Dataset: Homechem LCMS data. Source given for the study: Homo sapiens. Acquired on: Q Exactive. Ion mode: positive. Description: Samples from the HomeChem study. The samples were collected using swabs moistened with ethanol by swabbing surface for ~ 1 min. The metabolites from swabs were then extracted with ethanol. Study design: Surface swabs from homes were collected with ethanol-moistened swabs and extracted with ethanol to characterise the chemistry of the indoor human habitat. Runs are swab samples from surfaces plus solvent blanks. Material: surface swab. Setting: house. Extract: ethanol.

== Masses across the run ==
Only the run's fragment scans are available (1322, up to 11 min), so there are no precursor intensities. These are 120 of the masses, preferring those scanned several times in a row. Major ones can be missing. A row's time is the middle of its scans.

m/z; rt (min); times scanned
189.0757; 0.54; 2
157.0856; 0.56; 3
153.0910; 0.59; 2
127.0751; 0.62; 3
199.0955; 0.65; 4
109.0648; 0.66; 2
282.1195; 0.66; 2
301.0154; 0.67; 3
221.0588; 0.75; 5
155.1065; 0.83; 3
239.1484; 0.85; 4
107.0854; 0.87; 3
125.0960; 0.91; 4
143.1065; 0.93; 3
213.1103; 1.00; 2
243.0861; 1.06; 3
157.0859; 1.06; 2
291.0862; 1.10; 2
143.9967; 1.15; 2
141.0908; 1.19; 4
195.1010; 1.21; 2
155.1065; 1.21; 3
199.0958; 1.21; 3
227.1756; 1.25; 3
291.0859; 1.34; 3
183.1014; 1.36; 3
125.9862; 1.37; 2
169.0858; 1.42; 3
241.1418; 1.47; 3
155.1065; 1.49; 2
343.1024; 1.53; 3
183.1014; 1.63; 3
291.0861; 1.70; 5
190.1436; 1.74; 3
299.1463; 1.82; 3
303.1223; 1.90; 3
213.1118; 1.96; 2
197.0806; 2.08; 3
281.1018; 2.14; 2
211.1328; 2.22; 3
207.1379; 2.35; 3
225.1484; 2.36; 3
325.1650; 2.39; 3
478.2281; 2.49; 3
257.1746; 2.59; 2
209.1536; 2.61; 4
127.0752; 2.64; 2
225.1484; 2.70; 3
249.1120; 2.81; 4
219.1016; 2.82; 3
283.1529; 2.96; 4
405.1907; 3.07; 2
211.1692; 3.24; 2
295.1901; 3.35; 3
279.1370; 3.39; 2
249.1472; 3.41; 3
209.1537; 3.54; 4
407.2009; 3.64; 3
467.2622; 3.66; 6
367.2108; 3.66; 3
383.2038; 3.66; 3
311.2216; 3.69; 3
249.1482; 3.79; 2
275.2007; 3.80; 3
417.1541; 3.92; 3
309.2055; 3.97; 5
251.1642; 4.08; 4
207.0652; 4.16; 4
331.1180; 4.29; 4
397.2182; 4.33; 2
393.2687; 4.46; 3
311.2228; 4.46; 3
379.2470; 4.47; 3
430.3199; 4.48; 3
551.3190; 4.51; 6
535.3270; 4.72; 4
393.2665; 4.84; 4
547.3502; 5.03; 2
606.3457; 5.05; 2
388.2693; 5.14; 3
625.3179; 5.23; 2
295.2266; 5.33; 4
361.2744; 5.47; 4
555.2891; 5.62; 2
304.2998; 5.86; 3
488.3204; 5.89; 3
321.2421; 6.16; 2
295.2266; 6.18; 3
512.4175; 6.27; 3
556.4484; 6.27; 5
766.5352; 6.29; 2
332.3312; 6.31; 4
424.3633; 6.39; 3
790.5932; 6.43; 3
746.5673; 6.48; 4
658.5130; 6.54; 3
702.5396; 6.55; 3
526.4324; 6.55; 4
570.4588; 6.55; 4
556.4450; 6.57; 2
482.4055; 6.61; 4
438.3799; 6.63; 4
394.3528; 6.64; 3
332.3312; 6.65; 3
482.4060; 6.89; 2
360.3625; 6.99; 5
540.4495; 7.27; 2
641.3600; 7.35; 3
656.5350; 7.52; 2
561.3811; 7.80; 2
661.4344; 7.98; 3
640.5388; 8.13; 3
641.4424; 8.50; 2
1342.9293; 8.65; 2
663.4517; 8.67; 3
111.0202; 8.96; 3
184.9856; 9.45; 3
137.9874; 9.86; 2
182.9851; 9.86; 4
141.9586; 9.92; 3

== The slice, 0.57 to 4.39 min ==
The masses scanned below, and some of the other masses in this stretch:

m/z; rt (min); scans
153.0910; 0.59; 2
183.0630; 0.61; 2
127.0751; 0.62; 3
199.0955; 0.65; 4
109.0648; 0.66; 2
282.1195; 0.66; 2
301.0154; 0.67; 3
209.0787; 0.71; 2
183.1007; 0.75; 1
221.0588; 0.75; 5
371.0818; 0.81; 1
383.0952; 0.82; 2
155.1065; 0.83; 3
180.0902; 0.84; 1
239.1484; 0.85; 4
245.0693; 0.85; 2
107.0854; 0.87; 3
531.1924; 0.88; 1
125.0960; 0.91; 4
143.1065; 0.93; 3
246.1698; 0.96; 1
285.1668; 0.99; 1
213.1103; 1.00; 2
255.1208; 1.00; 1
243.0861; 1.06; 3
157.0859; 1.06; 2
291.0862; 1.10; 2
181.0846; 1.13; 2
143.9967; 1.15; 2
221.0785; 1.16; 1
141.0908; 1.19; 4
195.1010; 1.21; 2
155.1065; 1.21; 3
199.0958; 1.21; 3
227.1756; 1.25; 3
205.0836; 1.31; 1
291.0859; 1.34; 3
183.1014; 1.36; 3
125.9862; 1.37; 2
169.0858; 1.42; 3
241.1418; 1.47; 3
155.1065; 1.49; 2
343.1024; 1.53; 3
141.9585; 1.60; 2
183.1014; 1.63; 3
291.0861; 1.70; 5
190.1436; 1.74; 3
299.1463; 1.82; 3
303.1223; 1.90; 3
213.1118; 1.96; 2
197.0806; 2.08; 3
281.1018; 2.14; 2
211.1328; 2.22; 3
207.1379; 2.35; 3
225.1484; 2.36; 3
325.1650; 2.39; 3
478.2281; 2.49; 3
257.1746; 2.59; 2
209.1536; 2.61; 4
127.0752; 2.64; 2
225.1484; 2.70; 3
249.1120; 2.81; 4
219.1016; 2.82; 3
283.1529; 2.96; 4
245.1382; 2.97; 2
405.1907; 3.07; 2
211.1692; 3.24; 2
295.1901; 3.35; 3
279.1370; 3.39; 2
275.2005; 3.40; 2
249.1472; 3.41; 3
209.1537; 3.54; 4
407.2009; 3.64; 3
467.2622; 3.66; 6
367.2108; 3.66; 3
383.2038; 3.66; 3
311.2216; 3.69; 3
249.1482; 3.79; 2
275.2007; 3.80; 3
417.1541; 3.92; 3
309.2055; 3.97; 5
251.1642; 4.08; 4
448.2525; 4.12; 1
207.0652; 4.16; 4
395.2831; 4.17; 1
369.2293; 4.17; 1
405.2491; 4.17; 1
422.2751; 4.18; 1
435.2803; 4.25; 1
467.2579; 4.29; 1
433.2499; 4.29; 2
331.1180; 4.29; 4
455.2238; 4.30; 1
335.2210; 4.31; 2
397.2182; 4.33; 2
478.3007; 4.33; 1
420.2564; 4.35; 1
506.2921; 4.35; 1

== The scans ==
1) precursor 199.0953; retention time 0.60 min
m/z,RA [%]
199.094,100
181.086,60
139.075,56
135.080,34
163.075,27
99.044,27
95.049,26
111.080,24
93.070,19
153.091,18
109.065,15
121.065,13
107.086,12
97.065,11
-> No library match. No confident formula. Losses from the precursor: H2O to 181.086, 2 H2O to 163.075, C2H4O2 to 139.075, CH2O2 + H2O to 135.080. Small ions: 153.091 C9H13O2+, 135.080 C9H11O+, 121.065 C8H9O+, 111.080 C7H11O+, 109.065 C7H9O+, 107.086 C8H11+, 99.044 C5H7O2+, 97.065 C6H9O+, 95.049 C6H7O+, 93.070 C7H9+.

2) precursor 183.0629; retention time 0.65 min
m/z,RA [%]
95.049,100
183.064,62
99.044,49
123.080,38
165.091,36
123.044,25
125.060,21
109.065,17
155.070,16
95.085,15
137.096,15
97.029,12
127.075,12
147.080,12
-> Ion C7H12NaO4+, likely [M+Na]+ of C7H12O4; structure open. This ion alone may not settle the call.
Peak assignments:
95.049: C6H7O+
97.029: C5H5O2+
99.044: C5H7O2+ (C2H5NaO2 lost)
109.065: C7H9O+
123.044: C7H7O2+
125.060: C7H9O2+
183.064: precursor

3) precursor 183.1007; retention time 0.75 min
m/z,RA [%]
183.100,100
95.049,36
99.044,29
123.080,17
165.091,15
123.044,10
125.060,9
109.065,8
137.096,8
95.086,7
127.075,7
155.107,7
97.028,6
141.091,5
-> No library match. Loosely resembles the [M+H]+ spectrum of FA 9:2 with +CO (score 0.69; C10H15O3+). No confident formula. Losses from the precursor: H2O to 165.091, CO to 155.107, CH2O2 to 137.096, C2H4O2 to 123.080. Small ions: 155.107 C9H15O2+, 141.091 C8H13O2+, 137.096 C9H13O+, 127.075 C7H11O2+, 125.060 C7H9O2+, 123.080 C8H11O+, 123.044 C7H7O2+, 109.065 C7H9O+, 99.044 C5H7O2+, 97.028 C5H5O2+, 95.086 C7H11+, 95.049 C6H7O+.

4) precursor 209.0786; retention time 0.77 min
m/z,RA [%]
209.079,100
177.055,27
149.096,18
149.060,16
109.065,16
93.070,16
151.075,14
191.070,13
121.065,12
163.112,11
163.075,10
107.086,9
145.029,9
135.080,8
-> Ion C9H14NaO4+, likely [M+Na]+ of C9H14O4; structure open. This ion alone may not settle the call.
Peak assignments:
93.070: C7H9+ (C2H5NaO4 lost)
107.086: C8H11+ (CH3NaO4 lost)
109.065: C7H9O+ (C2H5NaO3 lost)
121.065: C8H9O+
135.080: C9H11O+
149.060: C9H9O2+
151.075: C9H11O2+
209.079: precursor

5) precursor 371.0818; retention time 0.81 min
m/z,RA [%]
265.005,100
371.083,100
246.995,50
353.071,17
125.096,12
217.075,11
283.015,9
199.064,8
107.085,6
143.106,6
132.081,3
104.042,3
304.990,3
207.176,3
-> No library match. No confident formula. Losses from the precursor: H2O to 353.071. Small ions: 125.096 C8H13O+, 107.085 C8H11+.

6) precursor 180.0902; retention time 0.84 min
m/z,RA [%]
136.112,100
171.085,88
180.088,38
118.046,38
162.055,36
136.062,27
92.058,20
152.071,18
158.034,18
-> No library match. No confident formula.

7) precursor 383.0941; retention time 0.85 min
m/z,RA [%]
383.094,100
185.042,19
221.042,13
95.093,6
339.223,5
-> Ion formula probably C15H20NaO10+.
Candidates for C15H20O10 [M+Na]+, with the chance of each:
Glucosyringic acid, COc1cc(C(=O)O)cc(OC)c1OC1OC(CO)C(O)C(O)C1O: 4%
COc1cc(C(=O)OC2OC(CO)C(O)C(O)C2O)cc(O)c1OC: 4%
COc1cc(C(=O)O)c(OC)cc1OC1OC(CO)C(O)C(O)C1O (in silico): 3%
other: 89%
Peak assignments:
185.042: C6H10NaO5+ (C9H10O5 lost)
221.042: C9H10NaO5+ (C6H10O5 lost)
383.094: precursor

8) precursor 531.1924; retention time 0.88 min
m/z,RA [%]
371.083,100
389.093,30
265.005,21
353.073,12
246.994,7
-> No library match. Candidate ion formulas, none certain: C31H32O6P+, score 0.17.

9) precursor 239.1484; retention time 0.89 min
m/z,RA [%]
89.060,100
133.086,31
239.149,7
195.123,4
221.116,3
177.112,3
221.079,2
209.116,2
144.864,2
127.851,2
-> [M+H]+ of C10H22O6, probably pentaethylene glycol, OCCOCCOCCOCCOCCO. Class: Organooxygen compounds.
Candidates for C10H22O6 [M+H]+, with the chance of each:
pentaethylene glycol, OCCOCCOCCOCCOCCO: 89%
other: 11%
Peak assignments:
89.060: C4H9O2+ (C6H14O4 lost)
133.086: C6H13O3+ (C4H10O3 lost)
239.149: precursor

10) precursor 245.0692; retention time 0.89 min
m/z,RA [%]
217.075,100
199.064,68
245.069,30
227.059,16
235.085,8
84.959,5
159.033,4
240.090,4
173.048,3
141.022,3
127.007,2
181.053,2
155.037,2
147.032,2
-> Likely metal adduct ion.

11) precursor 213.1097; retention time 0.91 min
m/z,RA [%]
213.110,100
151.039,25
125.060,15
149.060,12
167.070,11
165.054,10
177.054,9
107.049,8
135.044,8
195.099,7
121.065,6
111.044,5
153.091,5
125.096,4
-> Ion formula probably C9H18NaO4+. This scan alone may not settle the call.

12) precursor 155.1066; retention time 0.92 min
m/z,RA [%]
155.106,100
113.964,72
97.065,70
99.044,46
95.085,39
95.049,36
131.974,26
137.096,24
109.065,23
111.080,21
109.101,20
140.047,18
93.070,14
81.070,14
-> Ion C9H15O2+, likely [M+H]+ of C9H14O2; structure open.
Peak assignments:
81.070: C6H9+ (C3H6O2 lost)
93.070: C7H9+ (C2H6O2 lost)
95.049: C6H7O+ (C3H8O lost)
95.085: C7H11+ (C2H4O2 lost)
97.065: C6H9O+ (C3H6O lost)
99.044: C5H7O2+ (C4H8 lost)
109.065: C7H9O+ (C2H6O lost)
109.101: C8H13+ (CH2O2 lost)
111.080: C7H11O+ (C2H4O lost)
137.096: C9H13O+ (H2O lost)
155.106: precursor

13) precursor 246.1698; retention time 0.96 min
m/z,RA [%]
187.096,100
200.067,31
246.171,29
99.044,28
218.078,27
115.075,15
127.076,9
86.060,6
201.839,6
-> Ion C12H24NO4+, likely [M]+ of C12H24NO4; structure open.
Peak assignments:
86.060: C4H8NO+ (C8H16O3 lost)
99.044: C5H7O2+ (C7H17NO2 lost)
115.075: C6H11O2+ (C6H13NO2 lost)
127.076: C7H11O2+ (C5H13NO2 lost)
187.096: C9H15O4+ (C3H9N lost)
246.171: precursor

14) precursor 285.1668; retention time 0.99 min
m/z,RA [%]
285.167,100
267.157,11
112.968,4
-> Ion formula probably C13H26NaO5+. This scan alone may not settle the call.
Peak assignments:
267.157: C13H24NaO4+ (H2O lost)
285.167: precursor

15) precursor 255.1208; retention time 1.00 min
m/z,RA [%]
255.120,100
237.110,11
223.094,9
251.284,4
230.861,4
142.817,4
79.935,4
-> The ion is C11H20NaO5+. This scan alone may not settle the call.
Peak assignments:
223.094: C10H16NaO4+ (CH4O lost)
237.110: C11H18NaO4+ (H2O lost)
255.120: precursor

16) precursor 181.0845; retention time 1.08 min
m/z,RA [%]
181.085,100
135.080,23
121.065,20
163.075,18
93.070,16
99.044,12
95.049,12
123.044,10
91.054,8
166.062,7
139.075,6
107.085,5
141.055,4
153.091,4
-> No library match. No confident formula. Small ions: 141.055 C7H9O3+, 135.080 C9H11O+, 123.044 C7H7O2+, 121.065 C8H9O+, 107.085 C8H11+, 99.044 C5H7O2+, 95.049 C6H7O+, 93.070 C7H9+, 91.054 C7H7+.

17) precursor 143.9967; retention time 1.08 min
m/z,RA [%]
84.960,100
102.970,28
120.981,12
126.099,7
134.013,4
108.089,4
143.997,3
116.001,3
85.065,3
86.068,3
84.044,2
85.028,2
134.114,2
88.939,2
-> Likely inorganic or metal-containing ion. This scan alone may not settle the call.

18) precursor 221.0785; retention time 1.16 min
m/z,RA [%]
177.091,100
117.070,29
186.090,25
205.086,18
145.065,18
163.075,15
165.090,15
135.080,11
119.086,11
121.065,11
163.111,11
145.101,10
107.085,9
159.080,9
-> Ion formula probably C10H14NaO4+. This scan alone may not settle the call.

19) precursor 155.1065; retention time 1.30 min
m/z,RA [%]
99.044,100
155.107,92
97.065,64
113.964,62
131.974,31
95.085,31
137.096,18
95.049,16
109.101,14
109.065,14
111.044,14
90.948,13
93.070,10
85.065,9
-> Ion C9H15O2+, likely [M+H]+ of C9H14O2; structure open.
Peak assignments:
85.065: C5H9O+ (C4H6O lost)
93.070: C7H9+ (C2H6O2 lost)
95.049: C6H7O+ (C3H8O lost)
95.085: C7H11+ (C2H4O2 lost)
97.065: C6H9O+ (C3H6O lost)
99.044: C5H7O2+ (C4H8 lost)
109.065: C7H9O+ (C2H6O lost)
109.101: C8H13+ (CH2O2 lost)
111.044: C6H7O2+ (C3H8 lost)
137.096: C9H13O+ (H2O lost)
155.107: precursor

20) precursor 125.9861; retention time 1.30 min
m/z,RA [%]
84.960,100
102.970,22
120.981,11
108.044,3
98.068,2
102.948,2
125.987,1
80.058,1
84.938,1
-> Likely calcium adduct ion: CaC3H4NO2+.

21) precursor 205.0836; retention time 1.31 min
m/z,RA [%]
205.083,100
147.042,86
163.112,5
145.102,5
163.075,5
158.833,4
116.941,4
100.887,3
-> Ion formula probably C10H14NaO3+.
Candidates for C10H14O3 [M+Na]+, with the chance of each:
2,2,6-trimethyl-7,7a-dihydro-3aH-1,3-benzodioxol-4-one, CC1=CC(=O)C2OC(C)(C)OC2C1: 9%
2,2-dimethyl-4,4a,8,8a-tetrahydro-1,3-benzodioxin-5-one, CC1(C)OCC2C(=O)C=CCC2O1: 7%
5-[(4S)-2,2-dimethyl-1,3-dioxolan-4-yl]penta-2,4-dienal, CC1(C)OCC(C=CC=CC=O)O1: 6%
2,2,3a-trimethyl-4,7a-dihydro-1,3-benzodioxol-5-one, CC1(C)OC2C=CC(=O)CC2(C)O1: 4%
2,2,7a-trimethyl-3a,4-dihydro-1,3-benzodioxol-5-one, CC1(C)OC2CC(=O)C=CC2(C)O1: 3%
other: 71%
Peak assignments:
147.042: C7H8NaO2+ (C3H6O lost)
163.075: C10H11O2+
205.083: precursor

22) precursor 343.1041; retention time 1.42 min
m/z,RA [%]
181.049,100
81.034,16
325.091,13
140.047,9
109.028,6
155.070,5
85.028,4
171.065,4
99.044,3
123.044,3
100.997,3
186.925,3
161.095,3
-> [M+H-H2O]+ of C15H20O10; a weak lead is COc1cc(C(=O)OCC2OC(O)C(O)C(O)C2O)cc(OC)c1O or something close to it.
Peak assignments:
81.034: C5H5O+
109.028: C6H5O2+
155.070: C8H11O3+ (C7H8O6 lost)
181.049: C9H9O4+ (C6H10O5 lost)
325.091: C15H17O8+ (H2O lost)

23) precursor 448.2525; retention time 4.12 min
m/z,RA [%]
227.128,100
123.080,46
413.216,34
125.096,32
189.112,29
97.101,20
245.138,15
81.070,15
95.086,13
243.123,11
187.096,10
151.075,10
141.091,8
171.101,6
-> Ion formula probably C21H38NO9+.
Peak assignments:
81.070: C6H9+
95.086: C7H11+
97.101: C7H13+
123.080: C8H11O+
125.096: C8H13O+
141.091: C8H13O2+
151.075: C9H11O2+
171.101: C9H15O3+
187.096: C9H15O4+
189.112: C9H17O4+
227.128: C12H19O4+
243.123: C12H19O5+
245.138: C12H21O5+
413.216: C21H33O8+ (H2O + NH3 lost)

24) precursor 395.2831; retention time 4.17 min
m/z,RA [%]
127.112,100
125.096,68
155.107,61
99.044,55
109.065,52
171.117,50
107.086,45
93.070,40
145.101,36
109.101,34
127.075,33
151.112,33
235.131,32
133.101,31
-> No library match. Candidate ion formulas, none certain: C20H43O5S+, score 0.08. Small ions: 171.117 C13H15+, 155.107 C9H15O2+, 151.112 C10H15O+, 145.101 C11H13+, 133.101 C10H13+, 127.112 C8H15O+, 127.075 C7H11O2+, 125.096 C8H13O+, 109.101 C8H13+, 109.065 C7H9O+, 107.086 C8H11+, 99.044 C5H7O2+, 93.070 C7H9+.

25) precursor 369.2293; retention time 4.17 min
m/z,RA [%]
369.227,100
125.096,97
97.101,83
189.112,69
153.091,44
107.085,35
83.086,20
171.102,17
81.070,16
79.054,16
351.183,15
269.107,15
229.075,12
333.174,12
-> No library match. No confident formula. Small ions: 125.096 C8H13O+, 107.085 C8H11+, 97.101 C7H13+, 83.086 C6H11+, 81.070 C6H9+, 79.054 C6H7+.

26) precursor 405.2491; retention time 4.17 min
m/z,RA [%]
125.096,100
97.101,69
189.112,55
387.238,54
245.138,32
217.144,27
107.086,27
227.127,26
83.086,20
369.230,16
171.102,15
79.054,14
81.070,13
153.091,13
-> Ion formula probably C20H37O8+.
Peak assignments:
79.054: C6H7+
81.070: C6H9+
83.086: C6H11+
97.101: C7H13+
107.086: C8H11+
125.096: C8H13O+
153.091: C9H13O2+
171.102: C9H15O3+
189.112: C9H17O4+
217.144: C11H21O4+ (C9H16O4 lost)
227.127: C12H19O4+ (C8H18O4 lost)
245.138: C12H21O5+ (C8H16O3 lost)
387.238: C20H35O7+ (H2O lost)

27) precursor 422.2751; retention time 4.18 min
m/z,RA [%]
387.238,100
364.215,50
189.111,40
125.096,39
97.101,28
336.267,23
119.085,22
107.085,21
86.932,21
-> Ion formula probably C20H40NO8+.
Peak assignments:
97.101: C7H13+
107.085: C8H11+
119.085: C9H11+
125.096: C8H13O+
387.238: C20H35O7+ (H2O + NH3 lost)

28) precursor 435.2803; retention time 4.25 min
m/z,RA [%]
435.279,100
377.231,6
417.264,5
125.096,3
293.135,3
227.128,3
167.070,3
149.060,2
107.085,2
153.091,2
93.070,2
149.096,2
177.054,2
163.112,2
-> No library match. No confident formula. Small ions: 167.070 C9H11O3+, 163.112 C11H15O+, 149.096 C10H13O+, 125.096 C8H13O+, 107.085 C8H11+, 93.070 C7H9+.

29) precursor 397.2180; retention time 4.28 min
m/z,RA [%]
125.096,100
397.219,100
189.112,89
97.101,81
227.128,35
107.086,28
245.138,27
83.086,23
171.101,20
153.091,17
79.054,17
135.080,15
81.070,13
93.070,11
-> Ion formula probably C19H34NaO7+. This ion alone may not settle the call.
Peak assignments:
79.054: C6H7+
81.070: C6H9+
83.086: C6H11+
93.070: C7H9+
97.101: C7H13+
107.086: C8H11+
125.096: C8H13O+
135.080: C9H11O+
153.091: C9H13O2+
171.101: C9H15O3+
189.112: C9H17O4+
227.128: C12H19O4+ (C7H15NaO3 lost)
245.138: C12H21O5+ (C7H13NaO2 lost)
397.219: precursor

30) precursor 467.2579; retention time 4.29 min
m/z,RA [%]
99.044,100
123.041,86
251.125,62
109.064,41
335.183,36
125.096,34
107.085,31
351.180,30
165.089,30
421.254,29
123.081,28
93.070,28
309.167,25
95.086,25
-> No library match. No confident formula. Small ions: 125.096 C8H13O+, 123.081 C8H11O+, 109.064 C7H9O+, 107.085 C8H11+, 99.044 C5H7O2+, 95.086 C7H11+, 93.070 C7H9+.

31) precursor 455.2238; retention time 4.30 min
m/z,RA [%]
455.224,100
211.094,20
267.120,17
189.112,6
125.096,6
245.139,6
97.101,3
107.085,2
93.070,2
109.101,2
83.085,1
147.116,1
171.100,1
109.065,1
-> Ion formula probably C21H36NaO9+.
Peak assignments:
83.085: C6H11+
93.070: C7H9+
97.101: C7H13+
107.085: C8H11+
109.065: C7H9O+
109.101: C8H13+
125.096: C8H13O+
147.116: C11H15+
171.100: C7H16NaO3+
189.112: C9H17O4+
211.094: C9H16NaO4+
245.139: C12H21O5+
267.120: C12H20NaO5+ (C9H16O4 lost)
455.224: precursor

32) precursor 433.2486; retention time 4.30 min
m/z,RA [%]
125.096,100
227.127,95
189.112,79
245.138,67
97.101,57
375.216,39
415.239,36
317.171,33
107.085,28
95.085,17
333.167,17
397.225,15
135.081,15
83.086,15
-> Likely magnesium adduct ion: MgC18H39N3O5S+.

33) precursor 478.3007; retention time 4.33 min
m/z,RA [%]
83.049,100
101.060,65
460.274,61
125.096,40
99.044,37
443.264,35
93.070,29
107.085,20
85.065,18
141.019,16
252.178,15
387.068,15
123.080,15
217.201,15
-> Ion formula probably C23H44NO9+. This scan alone may not settle the call.
Peak assignments:
83.049: C5H7O+
85.065: C5H9O+
93.070: C7H9+
99.044: C5H7O2+
101.060: C5H9O2+
107.085: C8H11+
123.080: C8H11O+
125.096: C8H13O+
443.264: C23H39O8+ (H2O + NH3 lost)

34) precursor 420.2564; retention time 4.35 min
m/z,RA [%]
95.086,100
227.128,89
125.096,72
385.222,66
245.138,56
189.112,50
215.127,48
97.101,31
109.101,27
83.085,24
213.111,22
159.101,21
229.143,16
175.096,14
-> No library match. Candidate ion formulas, none certain: C18H39NNaO8+, score 0.78. The first would be C18H39NO8 as [M+Na]+. Under C18H39NNaO8+: assigned product ions: 229.143 C12H21O4+, 227.128 C12H19O4+, 215.127 C11H19O4+, 189.112 C9H17O4+, 175.096 C8H15O4+, 159.101 C8H15O3+, 125.096 C8H13O+, 109.101 C8H13+, 97.101 C7H13+, 95.086 C7H11+, 83.085 C6H11+.

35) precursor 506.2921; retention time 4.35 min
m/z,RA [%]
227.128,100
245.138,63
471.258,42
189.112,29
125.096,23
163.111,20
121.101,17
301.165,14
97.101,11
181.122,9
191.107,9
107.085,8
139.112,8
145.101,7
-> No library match. No confident formula. Small ions: 163.111 C11H15O+, 145.101 C11H13+, 139.112 C9H15O+, 125.096 C8H13O+, 121.101 C9H13+, 107.085 C8H11+, 97.101 C7H13+.

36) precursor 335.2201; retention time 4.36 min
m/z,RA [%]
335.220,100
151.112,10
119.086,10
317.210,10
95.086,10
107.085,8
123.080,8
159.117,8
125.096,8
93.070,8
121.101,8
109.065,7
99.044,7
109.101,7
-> Ion formula probably C20H31O4+. This scan alone may not settle the call.
Peak assignments:
93.070: C7H9+
95.086: C7H11+
99.044: C5H7O2+
107.085: C8H11+
109.065: C7H9O+
109.101: C8H13+
119.086: C9H11+
121.101: C9H13+
123.080: C8H11O+
125.096: C8H13O+
151.112: C10H15O+ (C10H16O3 lost)
159.117: C12H15+ (C8H16O4 lost)
335.220: precursor

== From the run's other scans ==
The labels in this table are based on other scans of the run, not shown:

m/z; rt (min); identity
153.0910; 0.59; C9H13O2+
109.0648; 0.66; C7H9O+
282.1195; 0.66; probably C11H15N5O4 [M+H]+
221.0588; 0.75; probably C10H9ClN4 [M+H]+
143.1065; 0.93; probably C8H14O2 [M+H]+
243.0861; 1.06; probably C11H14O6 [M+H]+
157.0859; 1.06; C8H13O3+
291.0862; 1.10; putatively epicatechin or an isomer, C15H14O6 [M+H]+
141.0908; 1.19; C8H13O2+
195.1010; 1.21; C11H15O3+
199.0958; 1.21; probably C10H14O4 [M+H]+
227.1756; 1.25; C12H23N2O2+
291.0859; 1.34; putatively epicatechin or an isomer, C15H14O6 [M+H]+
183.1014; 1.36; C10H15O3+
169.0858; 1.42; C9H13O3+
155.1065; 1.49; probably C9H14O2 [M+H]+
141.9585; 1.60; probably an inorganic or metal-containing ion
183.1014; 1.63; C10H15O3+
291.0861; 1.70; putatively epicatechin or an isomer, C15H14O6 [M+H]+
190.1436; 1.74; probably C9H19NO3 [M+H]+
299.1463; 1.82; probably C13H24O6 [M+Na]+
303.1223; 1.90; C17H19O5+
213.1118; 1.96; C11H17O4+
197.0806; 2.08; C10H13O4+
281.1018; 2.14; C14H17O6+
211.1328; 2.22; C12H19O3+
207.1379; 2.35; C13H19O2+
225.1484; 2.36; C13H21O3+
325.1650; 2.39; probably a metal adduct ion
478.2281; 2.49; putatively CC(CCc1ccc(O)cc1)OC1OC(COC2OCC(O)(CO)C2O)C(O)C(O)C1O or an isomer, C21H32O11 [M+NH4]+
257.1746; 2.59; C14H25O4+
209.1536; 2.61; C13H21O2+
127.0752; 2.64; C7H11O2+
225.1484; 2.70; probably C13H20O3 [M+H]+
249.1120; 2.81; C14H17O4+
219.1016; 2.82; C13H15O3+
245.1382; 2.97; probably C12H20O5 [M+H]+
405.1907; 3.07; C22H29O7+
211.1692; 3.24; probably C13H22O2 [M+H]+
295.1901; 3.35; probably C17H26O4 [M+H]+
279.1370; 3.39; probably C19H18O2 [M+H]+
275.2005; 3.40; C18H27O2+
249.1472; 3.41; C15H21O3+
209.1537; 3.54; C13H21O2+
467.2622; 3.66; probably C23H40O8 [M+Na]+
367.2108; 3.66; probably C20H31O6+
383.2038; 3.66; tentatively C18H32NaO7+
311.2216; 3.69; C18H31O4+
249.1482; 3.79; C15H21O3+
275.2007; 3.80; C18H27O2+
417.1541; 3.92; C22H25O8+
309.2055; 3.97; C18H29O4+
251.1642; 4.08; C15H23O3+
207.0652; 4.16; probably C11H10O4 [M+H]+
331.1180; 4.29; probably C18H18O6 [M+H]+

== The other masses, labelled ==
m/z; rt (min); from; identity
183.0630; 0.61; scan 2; probably C7H12O4 [M+Na]+
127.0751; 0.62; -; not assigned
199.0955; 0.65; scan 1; not assigned
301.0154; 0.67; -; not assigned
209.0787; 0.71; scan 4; probably C9H14O4 [M+Na]+
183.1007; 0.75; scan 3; not assigned
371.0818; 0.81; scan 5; not assigned
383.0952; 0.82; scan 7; tentatively C15H20NaO10+
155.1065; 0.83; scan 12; probably C9H14O2 [M+H]+
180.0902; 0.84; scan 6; not assigned
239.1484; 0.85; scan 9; likely pentaethylene glycol, C10H22O6 [M+H]+, usually a lab contaminant
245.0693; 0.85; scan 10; probably a metal adduct ion
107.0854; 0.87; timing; probably [M+H-2H2O]+ of the molecule that gives 143.1065 (C8H14O2)
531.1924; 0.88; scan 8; not assigned
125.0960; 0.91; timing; probably [M+H-H2O]+ of the molecule that gives 143.1065 (C8H14O2)
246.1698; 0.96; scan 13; probably C12H24NO4 [M]+
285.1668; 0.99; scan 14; tentatively C13H26NaO5+
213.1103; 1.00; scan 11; tentatively C9H18NaO4+
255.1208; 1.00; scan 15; probably C11H20NaO5+
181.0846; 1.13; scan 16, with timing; probably [M+H-H2O]+ of the molecule that gives 199.0958 (C10H14O4)
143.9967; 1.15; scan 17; probably an inorganic or metal-containing ion
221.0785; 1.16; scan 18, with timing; probably [M+Na]+ of the molecule that gives 199.0958 (C10H14O4)
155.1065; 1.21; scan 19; probably C9H14O2 [M+H]+
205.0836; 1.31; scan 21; tentatively C10H14NaO3+
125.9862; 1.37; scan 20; probably a calcium adduct ion
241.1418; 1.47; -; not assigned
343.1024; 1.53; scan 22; tentatively COc1cc(C(=O)OCC2OC(O)C(O)C(O)C2O)cc(OC)c1O or an isomer, C15H20O10 [M+H-H2O]+
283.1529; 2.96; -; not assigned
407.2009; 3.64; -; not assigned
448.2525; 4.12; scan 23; tentatively C21H38NO9+
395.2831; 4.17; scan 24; not assigned
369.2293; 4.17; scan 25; not assigned
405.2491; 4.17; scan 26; tentatively C20H37O8+
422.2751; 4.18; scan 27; tentatively C20H40NO8+
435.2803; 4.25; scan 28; not assigned
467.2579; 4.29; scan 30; not assigned
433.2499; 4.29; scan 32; probably a magnesium adduct ion
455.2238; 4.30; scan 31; tentatively C21H36NaO9+
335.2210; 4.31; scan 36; tentatively C20H31O4+
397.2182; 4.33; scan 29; tentatively C19H34NaO7+
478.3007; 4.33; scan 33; tentatively C23H44NO9+
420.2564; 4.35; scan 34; not assigned
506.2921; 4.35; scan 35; not assigned

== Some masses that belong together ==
- At 0.93 min, 3 masses probably come from one molecule, C8H14O2: 143.1065 [M+H]+, 125.0960 [M+H-H2O]+ and 107.0854 [M+H-2H2O]+.
- At 1.21 min, 3 masses probably come from one molecule, C10H14O4: 199.0958 [M+H]+, 221.0785 [M+Na]+ and 181.0846 [M+H-H2O]+.